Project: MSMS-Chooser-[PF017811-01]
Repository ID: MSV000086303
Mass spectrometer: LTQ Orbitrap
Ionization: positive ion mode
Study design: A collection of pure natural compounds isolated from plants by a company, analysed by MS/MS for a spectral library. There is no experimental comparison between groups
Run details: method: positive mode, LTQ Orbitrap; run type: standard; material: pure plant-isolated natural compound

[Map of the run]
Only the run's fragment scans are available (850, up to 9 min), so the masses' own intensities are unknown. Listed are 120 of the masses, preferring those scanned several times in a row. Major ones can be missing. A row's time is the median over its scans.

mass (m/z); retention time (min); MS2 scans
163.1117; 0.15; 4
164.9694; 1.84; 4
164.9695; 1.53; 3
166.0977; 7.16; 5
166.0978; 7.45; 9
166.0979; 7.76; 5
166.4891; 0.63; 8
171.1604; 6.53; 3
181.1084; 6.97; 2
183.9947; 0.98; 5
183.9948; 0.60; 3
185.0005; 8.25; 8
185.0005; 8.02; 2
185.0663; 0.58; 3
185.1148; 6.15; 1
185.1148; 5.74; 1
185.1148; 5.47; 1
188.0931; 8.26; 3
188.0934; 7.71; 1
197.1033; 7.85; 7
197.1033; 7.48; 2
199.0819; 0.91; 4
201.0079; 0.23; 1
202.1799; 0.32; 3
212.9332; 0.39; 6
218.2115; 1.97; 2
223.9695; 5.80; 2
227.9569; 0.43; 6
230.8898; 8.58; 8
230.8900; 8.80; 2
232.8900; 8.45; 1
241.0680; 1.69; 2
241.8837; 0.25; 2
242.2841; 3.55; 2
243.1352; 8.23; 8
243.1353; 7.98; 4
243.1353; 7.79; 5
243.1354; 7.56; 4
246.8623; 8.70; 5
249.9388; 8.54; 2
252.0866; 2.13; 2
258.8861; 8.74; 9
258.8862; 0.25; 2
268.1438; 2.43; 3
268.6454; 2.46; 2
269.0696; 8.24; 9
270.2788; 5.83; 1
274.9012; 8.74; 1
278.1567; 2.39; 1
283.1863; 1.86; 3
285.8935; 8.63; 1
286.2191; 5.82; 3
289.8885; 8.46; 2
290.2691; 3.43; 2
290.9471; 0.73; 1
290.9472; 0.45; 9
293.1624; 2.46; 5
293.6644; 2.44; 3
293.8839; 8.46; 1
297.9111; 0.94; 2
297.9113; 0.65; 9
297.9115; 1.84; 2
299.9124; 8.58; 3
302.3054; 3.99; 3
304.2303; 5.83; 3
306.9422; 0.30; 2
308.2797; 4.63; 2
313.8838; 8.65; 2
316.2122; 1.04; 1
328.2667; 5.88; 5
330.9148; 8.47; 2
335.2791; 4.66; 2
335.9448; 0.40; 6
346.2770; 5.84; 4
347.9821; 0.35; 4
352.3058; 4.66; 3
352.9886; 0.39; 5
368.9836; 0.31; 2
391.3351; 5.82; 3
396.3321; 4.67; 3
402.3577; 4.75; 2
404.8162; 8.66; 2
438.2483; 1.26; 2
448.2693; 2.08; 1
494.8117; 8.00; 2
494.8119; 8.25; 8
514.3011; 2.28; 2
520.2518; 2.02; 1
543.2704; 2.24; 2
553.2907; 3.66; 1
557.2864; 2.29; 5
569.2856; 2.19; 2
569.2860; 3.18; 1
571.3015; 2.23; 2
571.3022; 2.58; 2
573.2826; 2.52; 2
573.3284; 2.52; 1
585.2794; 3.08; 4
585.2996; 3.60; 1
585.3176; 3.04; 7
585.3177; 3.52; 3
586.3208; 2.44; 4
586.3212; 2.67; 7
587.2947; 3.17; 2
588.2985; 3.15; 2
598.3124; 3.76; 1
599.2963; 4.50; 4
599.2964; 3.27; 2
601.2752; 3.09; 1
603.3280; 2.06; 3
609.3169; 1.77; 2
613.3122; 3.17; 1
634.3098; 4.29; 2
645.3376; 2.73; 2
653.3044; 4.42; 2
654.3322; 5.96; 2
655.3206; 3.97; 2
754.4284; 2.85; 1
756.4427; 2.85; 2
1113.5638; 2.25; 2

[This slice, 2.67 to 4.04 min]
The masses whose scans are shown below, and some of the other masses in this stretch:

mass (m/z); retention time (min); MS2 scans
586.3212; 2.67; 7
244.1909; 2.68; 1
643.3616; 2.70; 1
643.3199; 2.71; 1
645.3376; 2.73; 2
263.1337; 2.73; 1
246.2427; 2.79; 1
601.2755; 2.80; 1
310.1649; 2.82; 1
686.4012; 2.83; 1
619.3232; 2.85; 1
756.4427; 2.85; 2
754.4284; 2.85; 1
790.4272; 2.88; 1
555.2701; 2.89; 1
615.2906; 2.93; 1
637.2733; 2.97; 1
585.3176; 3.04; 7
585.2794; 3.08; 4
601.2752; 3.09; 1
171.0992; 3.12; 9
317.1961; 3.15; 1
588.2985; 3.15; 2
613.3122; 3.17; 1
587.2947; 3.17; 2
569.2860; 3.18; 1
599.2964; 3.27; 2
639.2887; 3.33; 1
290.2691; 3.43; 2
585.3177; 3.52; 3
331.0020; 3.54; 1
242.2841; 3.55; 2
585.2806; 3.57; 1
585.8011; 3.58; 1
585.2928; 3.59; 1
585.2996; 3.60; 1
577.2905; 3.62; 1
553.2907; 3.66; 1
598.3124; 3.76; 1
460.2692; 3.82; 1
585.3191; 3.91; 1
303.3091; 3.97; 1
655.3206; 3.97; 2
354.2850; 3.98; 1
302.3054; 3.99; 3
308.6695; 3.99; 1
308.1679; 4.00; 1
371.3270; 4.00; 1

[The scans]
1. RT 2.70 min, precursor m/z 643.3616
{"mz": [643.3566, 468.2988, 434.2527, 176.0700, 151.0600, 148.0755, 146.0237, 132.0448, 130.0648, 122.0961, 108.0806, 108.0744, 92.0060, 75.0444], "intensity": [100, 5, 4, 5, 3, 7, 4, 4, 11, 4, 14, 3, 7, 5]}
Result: Low-mass fragments fit 130.0648 C9H8N+, 122.0961 C8H12N+, 108.0806 C7H10N+, 75.0444 C3H7O2+.

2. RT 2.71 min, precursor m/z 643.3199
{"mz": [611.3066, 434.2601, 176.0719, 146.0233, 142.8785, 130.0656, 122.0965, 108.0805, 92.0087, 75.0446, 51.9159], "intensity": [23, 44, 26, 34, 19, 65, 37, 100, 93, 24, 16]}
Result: Low-mass fragments fit 130.0656 C9H8N+, 122.0965 C8H12N+, 108.0805 C7H10N+, 75.0446 C3H7O2+.

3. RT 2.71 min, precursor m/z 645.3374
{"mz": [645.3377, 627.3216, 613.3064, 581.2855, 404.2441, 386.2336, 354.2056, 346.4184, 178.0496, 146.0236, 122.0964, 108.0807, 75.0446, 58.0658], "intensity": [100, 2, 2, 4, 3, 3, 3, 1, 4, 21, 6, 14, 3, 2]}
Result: Low-mass fragments fit 122.0964 C8H12N+, 108.0807 C7H10N+, 75.0446 C3H7O2+, 58.0658 C3H8N+. Tentative formulas, best first: C34H49N2O10+ 0.09.

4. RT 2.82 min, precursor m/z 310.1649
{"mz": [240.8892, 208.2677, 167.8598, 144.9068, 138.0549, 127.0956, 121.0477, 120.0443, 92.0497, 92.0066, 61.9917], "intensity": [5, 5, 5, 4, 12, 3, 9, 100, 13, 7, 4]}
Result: Tentative formulas, best first: C16H24NO5+ 0.53. Under C16H24NO5+: fragments: 138.0549 C7H8NO2+, 120.0443 C7H6NO+, 92.0497 C6H6N+.

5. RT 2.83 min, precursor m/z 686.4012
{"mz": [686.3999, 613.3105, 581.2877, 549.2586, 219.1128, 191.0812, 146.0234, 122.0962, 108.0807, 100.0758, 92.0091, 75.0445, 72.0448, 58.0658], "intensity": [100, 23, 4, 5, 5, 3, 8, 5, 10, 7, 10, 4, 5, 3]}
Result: Low-mass fragments fit 122.0962 C8H12N+, 108.0807 C7H10N+, 100.0758 C5H10NO+, 75.0445 C3H7O2+, 72.0448 C3H6NO+, 58.0658 C3H8N+.

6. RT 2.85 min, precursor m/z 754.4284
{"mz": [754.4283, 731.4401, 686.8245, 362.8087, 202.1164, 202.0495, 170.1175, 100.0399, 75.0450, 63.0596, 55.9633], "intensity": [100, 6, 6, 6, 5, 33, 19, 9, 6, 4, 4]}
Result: Low-mass fragments fit 170.1175 C9H16NO2+, 100.0399 C4H6NO2+.

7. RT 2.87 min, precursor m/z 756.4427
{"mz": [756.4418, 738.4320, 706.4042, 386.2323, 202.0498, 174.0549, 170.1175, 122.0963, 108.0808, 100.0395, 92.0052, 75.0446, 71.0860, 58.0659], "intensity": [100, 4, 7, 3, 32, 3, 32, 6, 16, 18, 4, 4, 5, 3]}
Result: Formula C40H56F3N7O4 ([M+H]+), rings plus double bonds: 15. No structure assigned.
Assigned peaks:
m/z 58.0659 C3H8N+
m/z 71.0860 C5H11+
m/z 75.0446 C3H7O2+
m/z 100.0395 C4H6NO2+
m/z 108.0808 C7H10N+
m/z 122.0963 C8H12N+
m/z 170.1175 C9H16NO2+
m/z 174.0549 C10H8NO2+
m/z 706.4042 C39H51F3N7O2+
m/z 738.4320 C40H55F3N7O3+ loss of H2O
m/z 756.4418 C40H57F3N7O4+ (precursor)

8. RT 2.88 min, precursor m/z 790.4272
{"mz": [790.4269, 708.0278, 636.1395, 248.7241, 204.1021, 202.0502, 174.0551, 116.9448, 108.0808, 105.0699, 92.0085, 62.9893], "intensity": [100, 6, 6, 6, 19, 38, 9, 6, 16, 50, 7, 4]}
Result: Low-mass fragments fit 108.0808 C7H10N+, 105.0699 C8H9+.

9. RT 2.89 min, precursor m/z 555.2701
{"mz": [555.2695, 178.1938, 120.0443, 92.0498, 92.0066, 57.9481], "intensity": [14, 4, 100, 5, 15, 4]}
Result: Best ion formula, uncertain: C30H39N2O8+.
Assigned peaks:
m/z 92.0498 C6H6N+
m/z 120.0443 C7H6NO+
m/z 555.2695 C30H39N2O8+ (precursor)

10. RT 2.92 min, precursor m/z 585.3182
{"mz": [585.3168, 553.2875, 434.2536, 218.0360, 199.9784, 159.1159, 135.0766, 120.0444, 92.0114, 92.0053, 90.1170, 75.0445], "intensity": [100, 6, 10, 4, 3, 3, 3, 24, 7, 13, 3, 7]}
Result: The ion is C32H45N2O8+.
Assigned peaks:
m/z 75.0445 C3H7O2+
m/z 120.0444 C7H6NO+
m/z 135.0766 C4H11N2O3+
m/z 159.1159 C12H15+
m/z 434.2536 C24H36NO6+ loss of C8H9NO2
m/z 585.3168 C32H45N2O8+ (precursor)

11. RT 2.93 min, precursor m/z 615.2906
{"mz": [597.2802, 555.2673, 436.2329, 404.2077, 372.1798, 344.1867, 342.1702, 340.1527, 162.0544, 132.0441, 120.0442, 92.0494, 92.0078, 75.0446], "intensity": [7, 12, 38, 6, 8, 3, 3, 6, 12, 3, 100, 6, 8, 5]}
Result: Best ion formula, uncertain: C32H43N2O10+.
Assigned peaks:
m/z 75.0446 C3H7O2+
m/z 92.0494 C6H6N+
m/z 120.0442 C7H6NO+
m/z 162.0544 C9H8NO2+
m/z 340.1527 C20H22NO4+
m/z 372.1798 C21H26NO5+
m/z 404.2077 C22H30NO6+
m/z 436.2329 C23H34NO7+ loss of C9H9NO3
m/z 555.2673 C30H39N2O8+ loss of C2H4O2
m/z 597.2802 C32H41N2O9+ loss of H2O

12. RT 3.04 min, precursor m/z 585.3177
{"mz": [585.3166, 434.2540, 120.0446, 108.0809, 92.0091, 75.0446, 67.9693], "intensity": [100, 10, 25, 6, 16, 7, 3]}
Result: The ion is C32H45N2O8+.
Assigned peaks:
m/z 75.0446 C3H7O2+
m/z 108.0809 C7H10N+
m/z 120.0446 C7H6NO+
m/z 434.2540 C24H36NO6+ loss of C8H9NO2
m/z 585.3166 C32H45N2O8+ (precursor)

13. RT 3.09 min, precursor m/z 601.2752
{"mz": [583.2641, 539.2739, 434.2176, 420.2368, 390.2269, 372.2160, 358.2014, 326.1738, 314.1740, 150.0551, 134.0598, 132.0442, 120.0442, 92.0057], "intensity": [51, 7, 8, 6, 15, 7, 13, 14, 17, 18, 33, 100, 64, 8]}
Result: Losses from the precursor: H2O to 583.2641. Tentative formulas, best first: C31H41N2O10+ 0.54. Top candidate: [M+H]+ of C31H40N2O10. Under C31H41N2O10+: fragment formulas: 583.2641 C31H39N2O9+, 539.2739 C30H39N2O7+, 434.2176 C23H32NO7+, 420.2368 C23H34NO6+, 390.2269 C22H32NO5+, 372.2160 C22H30NO4+, 358.2014 C21H28NO4+, 326.1738 C20H24NO3+, 314.1740 C19H24NO3+, 150.0551 C8H8NO2+, 134.0598 C8H8NO+, 132.0442 C8H6NO+, 120.0442 C7H6NO+.

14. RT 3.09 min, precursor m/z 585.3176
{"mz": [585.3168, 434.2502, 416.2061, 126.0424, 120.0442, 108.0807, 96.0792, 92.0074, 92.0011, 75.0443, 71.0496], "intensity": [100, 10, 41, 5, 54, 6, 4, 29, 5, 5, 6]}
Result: The ion is C32H45N2O8+.
Assigned peaks:
m/z 71.0496 C4H7O+
m/z 75.0443 C3H7O2+
m/z 108.0807 C7H10N+
m/z 120.0442 C7H6NO+
m/z 416.2061 C23H30NO6+ loss of C9H15NO2
m/z 585.3168 C32H45N2O8+ (precursor)

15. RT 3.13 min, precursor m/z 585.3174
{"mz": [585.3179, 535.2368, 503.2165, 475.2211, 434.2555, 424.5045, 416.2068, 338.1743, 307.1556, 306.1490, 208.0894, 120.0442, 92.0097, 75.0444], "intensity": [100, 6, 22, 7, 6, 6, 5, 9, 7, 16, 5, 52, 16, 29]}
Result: Best ion formula, uncertain: C32H45N2O8+. A better scan would help confirm this.
Assigned peaks:
m/z 75.0444 C3H7O2+
m/z 120.0442 C7H6NO+
m/z 306.1490 C20H20NO2+
m/z 307.1556 C20H21NO2+•
m/z 338.1743 C21H24NO3+
m/z 416.2068 C23H30NO6+ loss of C9H15NO2
m/z 475.2211 C25H33NO8+•
m/z 585.3179 C32H45N2O8+ (precursor)

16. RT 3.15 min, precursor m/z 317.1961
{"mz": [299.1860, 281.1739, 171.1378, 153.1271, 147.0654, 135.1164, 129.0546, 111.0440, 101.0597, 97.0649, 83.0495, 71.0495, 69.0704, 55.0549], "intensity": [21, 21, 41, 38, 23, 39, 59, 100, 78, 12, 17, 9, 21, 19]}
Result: Ion C16H29O6+, likely [M+H]+ of C16H28O6; structure open.
Assigned peaks:
m/z 55.0549 C4H7+
m/z 69.0704 C5H9+
m/z 71.0495 C4H7O+
m/z 83.0495 C5H7O+
m/z 97.0649 C6H9O+
m/z 101.0597 C5H9O2+
m/z 111.0440 C6H7O2+
m/z 129.0546 C6H9O3+ loss of C10H20O3
m/z 135.1164 C10H15+ loss of C6H14O6
m/z 147.0654 C6H11O4+ loss of C10H18O2
m/z 153.1271 C10H17O+ loss of C6H12O5
m/z 171.1378 C10H19O2+ loss of C6H10O4
m/z 281.1739 C16H25O4+ loss of 2 H2O
m/z 299.1860 C16H27O5+ loss of H2O

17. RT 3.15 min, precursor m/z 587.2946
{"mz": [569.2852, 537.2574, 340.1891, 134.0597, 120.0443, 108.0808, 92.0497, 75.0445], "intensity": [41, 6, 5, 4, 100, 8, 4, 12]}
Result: Losses from the precursor: H2O to 569.2852. Low-mass fragments fit 108.0808 C7H10N+, 75.0445 C3H7O2+. Tentative formulas, best first: C31H43N2O9+ 0.29; C29H44N2NaO9+ 0.09.

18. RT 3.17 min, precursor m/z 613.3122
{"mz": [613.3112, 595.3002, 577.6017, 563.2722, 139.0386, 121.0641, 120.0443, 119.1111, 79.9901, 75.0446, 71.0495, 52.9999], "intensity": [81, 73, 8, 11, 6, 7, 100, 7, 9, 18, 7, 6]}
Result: Best ion formula, uncertain: C33H45N2O9+.
Assigned peaks:
m/z 71.0495 C4H7O+
m/z 75.0446 C3H7O2+
m/z 120.0443 C7H6NO+
m/z 121.0641 C8H9O+
m/z 139.0386 C7H7O3+
m/z 563.2722 C32H39N2O7+
m/z 595.3002 C33H43N2O8+ loss of H2O
m/z 613.3112 C33H45N2O9+ (precursor)
Structure candidates for C33H44N2O9 [M+H]+, most likely first:
43% COC(=O)CNCC1=CC(=O)C2C(C)C(=O)C3C4(COC5(C4O)N4CC6CC(C)CC4(CCC5(C)C34COC(=O)C4)O6)C2C1
57% other

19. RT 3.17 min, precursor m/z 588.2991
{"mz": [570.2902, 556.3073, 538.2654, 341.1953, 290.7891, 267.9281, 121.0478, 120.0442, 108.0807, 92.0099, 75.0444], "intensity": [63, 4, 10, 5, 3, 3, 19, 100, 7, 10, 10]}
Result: Losses from the precursor: H2O to 570.2902. Low-mass fragments fit 108.0807 C7H10N+, 75.0444 C3H7O2+.

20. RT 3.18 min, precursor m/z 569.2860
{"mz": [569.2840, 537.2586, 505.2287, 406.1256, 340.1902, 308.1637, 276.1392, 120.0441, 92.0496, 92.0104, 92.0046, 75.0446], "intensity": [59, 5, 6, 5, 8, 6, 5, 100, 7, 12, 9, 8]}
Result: Low-mass fragments fit 92.0496 C6H6N+, 75.0446 C3H7O2+.

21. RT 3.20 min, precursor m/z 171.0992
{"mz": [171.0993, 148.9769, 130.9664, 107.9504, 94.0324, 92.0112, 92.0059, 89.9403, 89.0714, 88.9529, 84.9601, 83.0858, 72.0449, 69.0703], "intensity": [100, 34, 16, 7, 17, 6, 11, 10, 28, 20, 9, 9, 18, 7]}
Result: No confident match or formula.

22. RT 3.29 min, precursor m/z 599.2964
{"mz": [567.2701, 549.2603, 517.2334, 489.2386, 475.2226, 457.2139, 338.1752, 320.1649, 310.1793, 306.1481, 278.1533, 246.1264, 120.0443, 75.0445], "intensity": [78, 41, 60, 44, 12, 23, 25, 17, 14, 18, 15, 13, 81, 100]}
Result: Losses from the precursor: CH4O to 567.2701. Tentative formulas, best first: C32H43N2O9+ 0.61. Top candidate: [M+H]+ of C32H42N2O9. Under C32H43N2O9+: assigned ions: 567.2701 C31H39N2O8+, 549.2603 C31H37N2O7+, 517.2334 C30H33N2O6+, 489.2386 C29H33N2O5+, 338.1752 C21H24NO3+, 320.1649 C21H22NO2+, 310.1793 C20H24NO2+, 306.1481 C20H20NO2+, 278.1533 C19H20NO+, 246.1264 C18H16N+, 120.0443 C7H6NO+, 75.0445 C3H7O2+.

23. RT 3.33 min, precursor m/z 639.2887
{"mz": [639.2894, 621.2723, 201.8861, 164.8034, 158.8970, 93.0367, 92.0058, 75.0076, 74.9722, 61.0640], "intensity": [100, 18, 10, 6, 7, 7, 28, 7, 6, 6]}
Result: Low-mass fragments fit 75.0076 C2H3O3+, 61.0640 C3H9O+.

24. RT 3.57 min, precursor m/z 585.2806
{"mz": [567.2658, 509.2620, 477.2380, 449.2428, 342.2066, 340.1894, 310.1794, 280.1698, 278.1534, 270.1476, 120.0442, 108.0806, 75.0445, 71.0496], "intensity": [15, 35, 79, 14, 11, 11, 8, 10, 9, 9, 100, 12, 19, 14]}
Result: Low-mass fragments fit 108.0806 C7H10N+, 75.0445 C3H7O2+, 71.0496 C4H7O+. Tentative formulas, best first: C31H41N2O9+ 0.14.

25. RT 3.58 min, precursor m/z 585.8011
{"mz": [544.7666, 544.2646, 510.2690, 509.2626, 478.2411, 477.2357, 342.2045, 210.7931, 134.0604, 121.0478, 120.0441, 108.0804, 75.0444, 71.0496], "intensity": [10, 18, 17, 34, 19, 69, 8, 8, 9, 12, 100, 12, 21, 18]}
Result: Low-mass fragments fit 108.0804 C7H10N+, 75.0444 C3H7O2+, 71.0496 C4H7O+.

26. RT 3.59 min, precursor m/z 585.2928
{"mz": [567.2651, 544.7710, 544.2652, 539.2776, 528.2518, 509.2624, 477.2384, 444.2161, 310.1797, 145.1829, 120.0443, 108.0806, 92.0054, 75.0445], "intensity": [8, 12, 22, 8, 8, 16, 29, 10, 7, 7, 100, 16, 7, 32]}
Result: Low-mass fragments fit 108.0806 C7H10N+, 75.0445 C3H7O2+.

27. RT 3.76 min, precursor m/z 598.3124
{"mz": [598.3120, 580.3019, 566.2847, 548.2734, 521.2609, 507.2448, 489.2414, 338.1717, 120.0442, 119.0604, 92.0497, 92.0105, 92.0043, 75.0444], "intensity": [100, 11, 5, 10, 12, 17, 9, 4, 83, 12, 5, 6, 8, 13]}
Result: Best ion formula, uncertain: C32H44N3O8+.
Assigned peaks:
m/z 75.0444 C3H7O2+
m/z 92.0497 C6H6N+
m/z 119.0604 C7H7N2+
m/z 120.0442 C7H6NO+
m/z 338.1717 C16H24N3O5+
m/z 548.2734 C31H38N3O6+
m/z 566.2847 C31H40N3O7+ loss of CH4O
m/z 580.3019 C32H42N3O7+ loss of H2O
m/z 598.3120 C32H44N3O8+ (precursor)

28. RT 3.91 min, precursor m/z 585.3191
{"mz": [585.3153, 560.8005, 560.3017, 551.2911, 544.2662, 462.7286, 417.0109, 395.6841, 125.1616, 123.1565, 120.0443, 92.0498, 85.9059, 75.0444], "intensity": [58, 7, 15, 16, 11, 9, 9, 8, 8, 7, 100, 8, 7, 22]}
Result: Low-mass fragments fit 92.0498 C6H6N+, 75.0444 C3H7O2+.

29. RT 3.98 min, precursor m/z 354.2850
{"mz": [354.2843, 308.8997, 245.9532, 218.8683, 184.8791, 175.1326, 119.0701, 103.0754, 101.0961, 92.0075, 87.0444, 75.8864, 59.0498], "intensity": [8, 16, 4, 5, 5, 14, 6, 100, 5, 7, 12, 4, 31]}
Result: Ion C17H40NO6+, likely [M+NH4]+ of C17H36O6; structure open.
Assigned peaks:
m/z 59.0498 C3H7O+
m/z 87.0444 C4H7O2+
m/z 101.0961 C6H13O+
m/z 103.0754 C5H11O2+
m/z 119.0701 C5H11O3+
m/z 175.1326 C9H19O3+
m/z 354.2843 C17H40NO6+ (precursor)
Structure candidates for C17H36O6 [M+NH4]+, most likely first:
42% CCCCOCCOCCOCOCCOCCOCCCC
58% other

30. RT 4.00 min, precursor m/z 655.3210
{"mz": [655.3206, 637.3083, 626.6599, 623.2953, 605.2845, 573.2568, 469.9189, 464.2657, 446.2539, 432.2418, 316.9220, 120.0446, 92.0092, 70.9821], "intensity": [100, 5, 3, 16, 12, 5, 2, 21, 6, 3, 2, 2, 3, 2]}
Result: Losses from the precursor: H2O to 637.3083, CH4O to 623.2953.

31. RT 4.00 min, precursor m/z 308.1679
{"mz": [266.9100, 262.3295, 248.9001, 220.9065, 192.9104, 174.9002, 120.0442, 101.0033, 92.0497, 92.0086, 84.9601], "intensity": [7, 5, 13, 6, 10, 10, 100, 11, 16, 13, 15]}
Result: Low-mass fragments fit 92.0497 C6H6N+. Tentative formulas, best first: C17H26NO2S+ 0.09.

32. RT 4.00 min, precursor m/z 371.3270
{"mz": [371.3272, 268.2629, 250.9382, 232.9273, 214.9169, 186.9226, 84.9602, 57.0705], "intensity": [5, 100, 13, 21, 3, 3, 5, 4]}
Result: The ion is C21H43N2O3+.
Assigned peaks:
m/z 268.2629 C17H34NO+ loss of C4H9NO2
m/z 371.3272 C21H43N2O3+ (precursor)

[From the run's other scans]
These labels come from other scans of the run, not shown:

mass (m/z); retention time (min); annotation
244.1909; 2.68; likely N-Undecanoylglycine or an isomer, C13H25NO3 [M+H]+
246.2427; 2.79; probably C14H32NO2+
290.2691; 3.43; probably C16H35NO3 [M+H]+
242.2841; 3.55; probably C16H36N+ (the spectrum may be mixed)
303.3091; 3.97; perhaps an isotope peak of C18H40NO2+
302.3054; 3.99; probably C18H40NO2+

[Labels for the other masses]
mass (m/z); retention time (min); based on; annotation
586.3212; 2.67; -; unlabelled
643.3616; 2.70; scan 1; unlabelled
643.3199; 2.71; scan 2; unlabelled
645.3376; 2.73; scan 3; unlabelled
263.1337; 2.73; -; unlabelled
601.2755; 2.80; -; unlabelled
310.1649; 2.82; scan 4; unlabelled
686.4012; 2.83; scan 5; unlabelled
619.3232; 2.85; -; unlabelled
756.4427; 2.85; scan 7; probably C40H56F3N7O4 [M+H]+
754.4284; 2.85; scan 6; unlabelled
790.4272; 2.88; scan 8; unlabelled
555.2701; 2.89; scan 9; tentatively C30H39N2O8+
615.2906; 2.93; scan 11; tentatively C32H43N2O10+
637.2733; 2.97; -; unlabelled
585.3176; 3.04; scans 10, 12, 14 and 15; C32H45N2O8+
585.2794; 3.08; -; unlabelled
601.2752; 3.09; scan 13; unlabelled
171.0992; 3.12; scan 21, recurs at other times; unlabelled (perhaps background, or a peak's tail)
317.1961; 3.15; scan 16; probably C16H28O6 [M+H]+
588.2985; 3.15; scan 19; unlabelled
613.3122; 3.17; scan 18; tentatively C33H45N2O9+
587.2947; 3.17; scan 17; unlabelled
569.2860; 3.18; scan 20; unlabelled
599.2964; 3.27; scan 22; unlabelled
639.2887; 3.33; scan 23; unlabelled
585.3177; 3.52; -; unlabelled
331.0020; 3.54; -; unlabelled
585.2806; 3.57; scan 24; unlabelled
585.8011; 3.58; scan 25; unlabelled
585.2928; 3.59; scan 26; unlabelled
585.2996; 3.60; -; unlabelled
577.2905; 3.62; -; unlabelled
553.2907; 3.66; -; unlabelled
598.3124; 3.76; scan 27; tentatively C32H44N3O8+
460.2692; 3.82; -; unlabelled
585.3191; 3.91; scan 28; unlabelled
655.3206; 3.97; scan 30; unlabelled
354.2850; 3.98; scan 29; probably C17H36O6 [M+NH4]+
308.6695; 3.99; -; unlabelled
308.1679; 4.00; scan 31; unlabelled
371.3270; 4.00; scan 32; C21H43N2O3+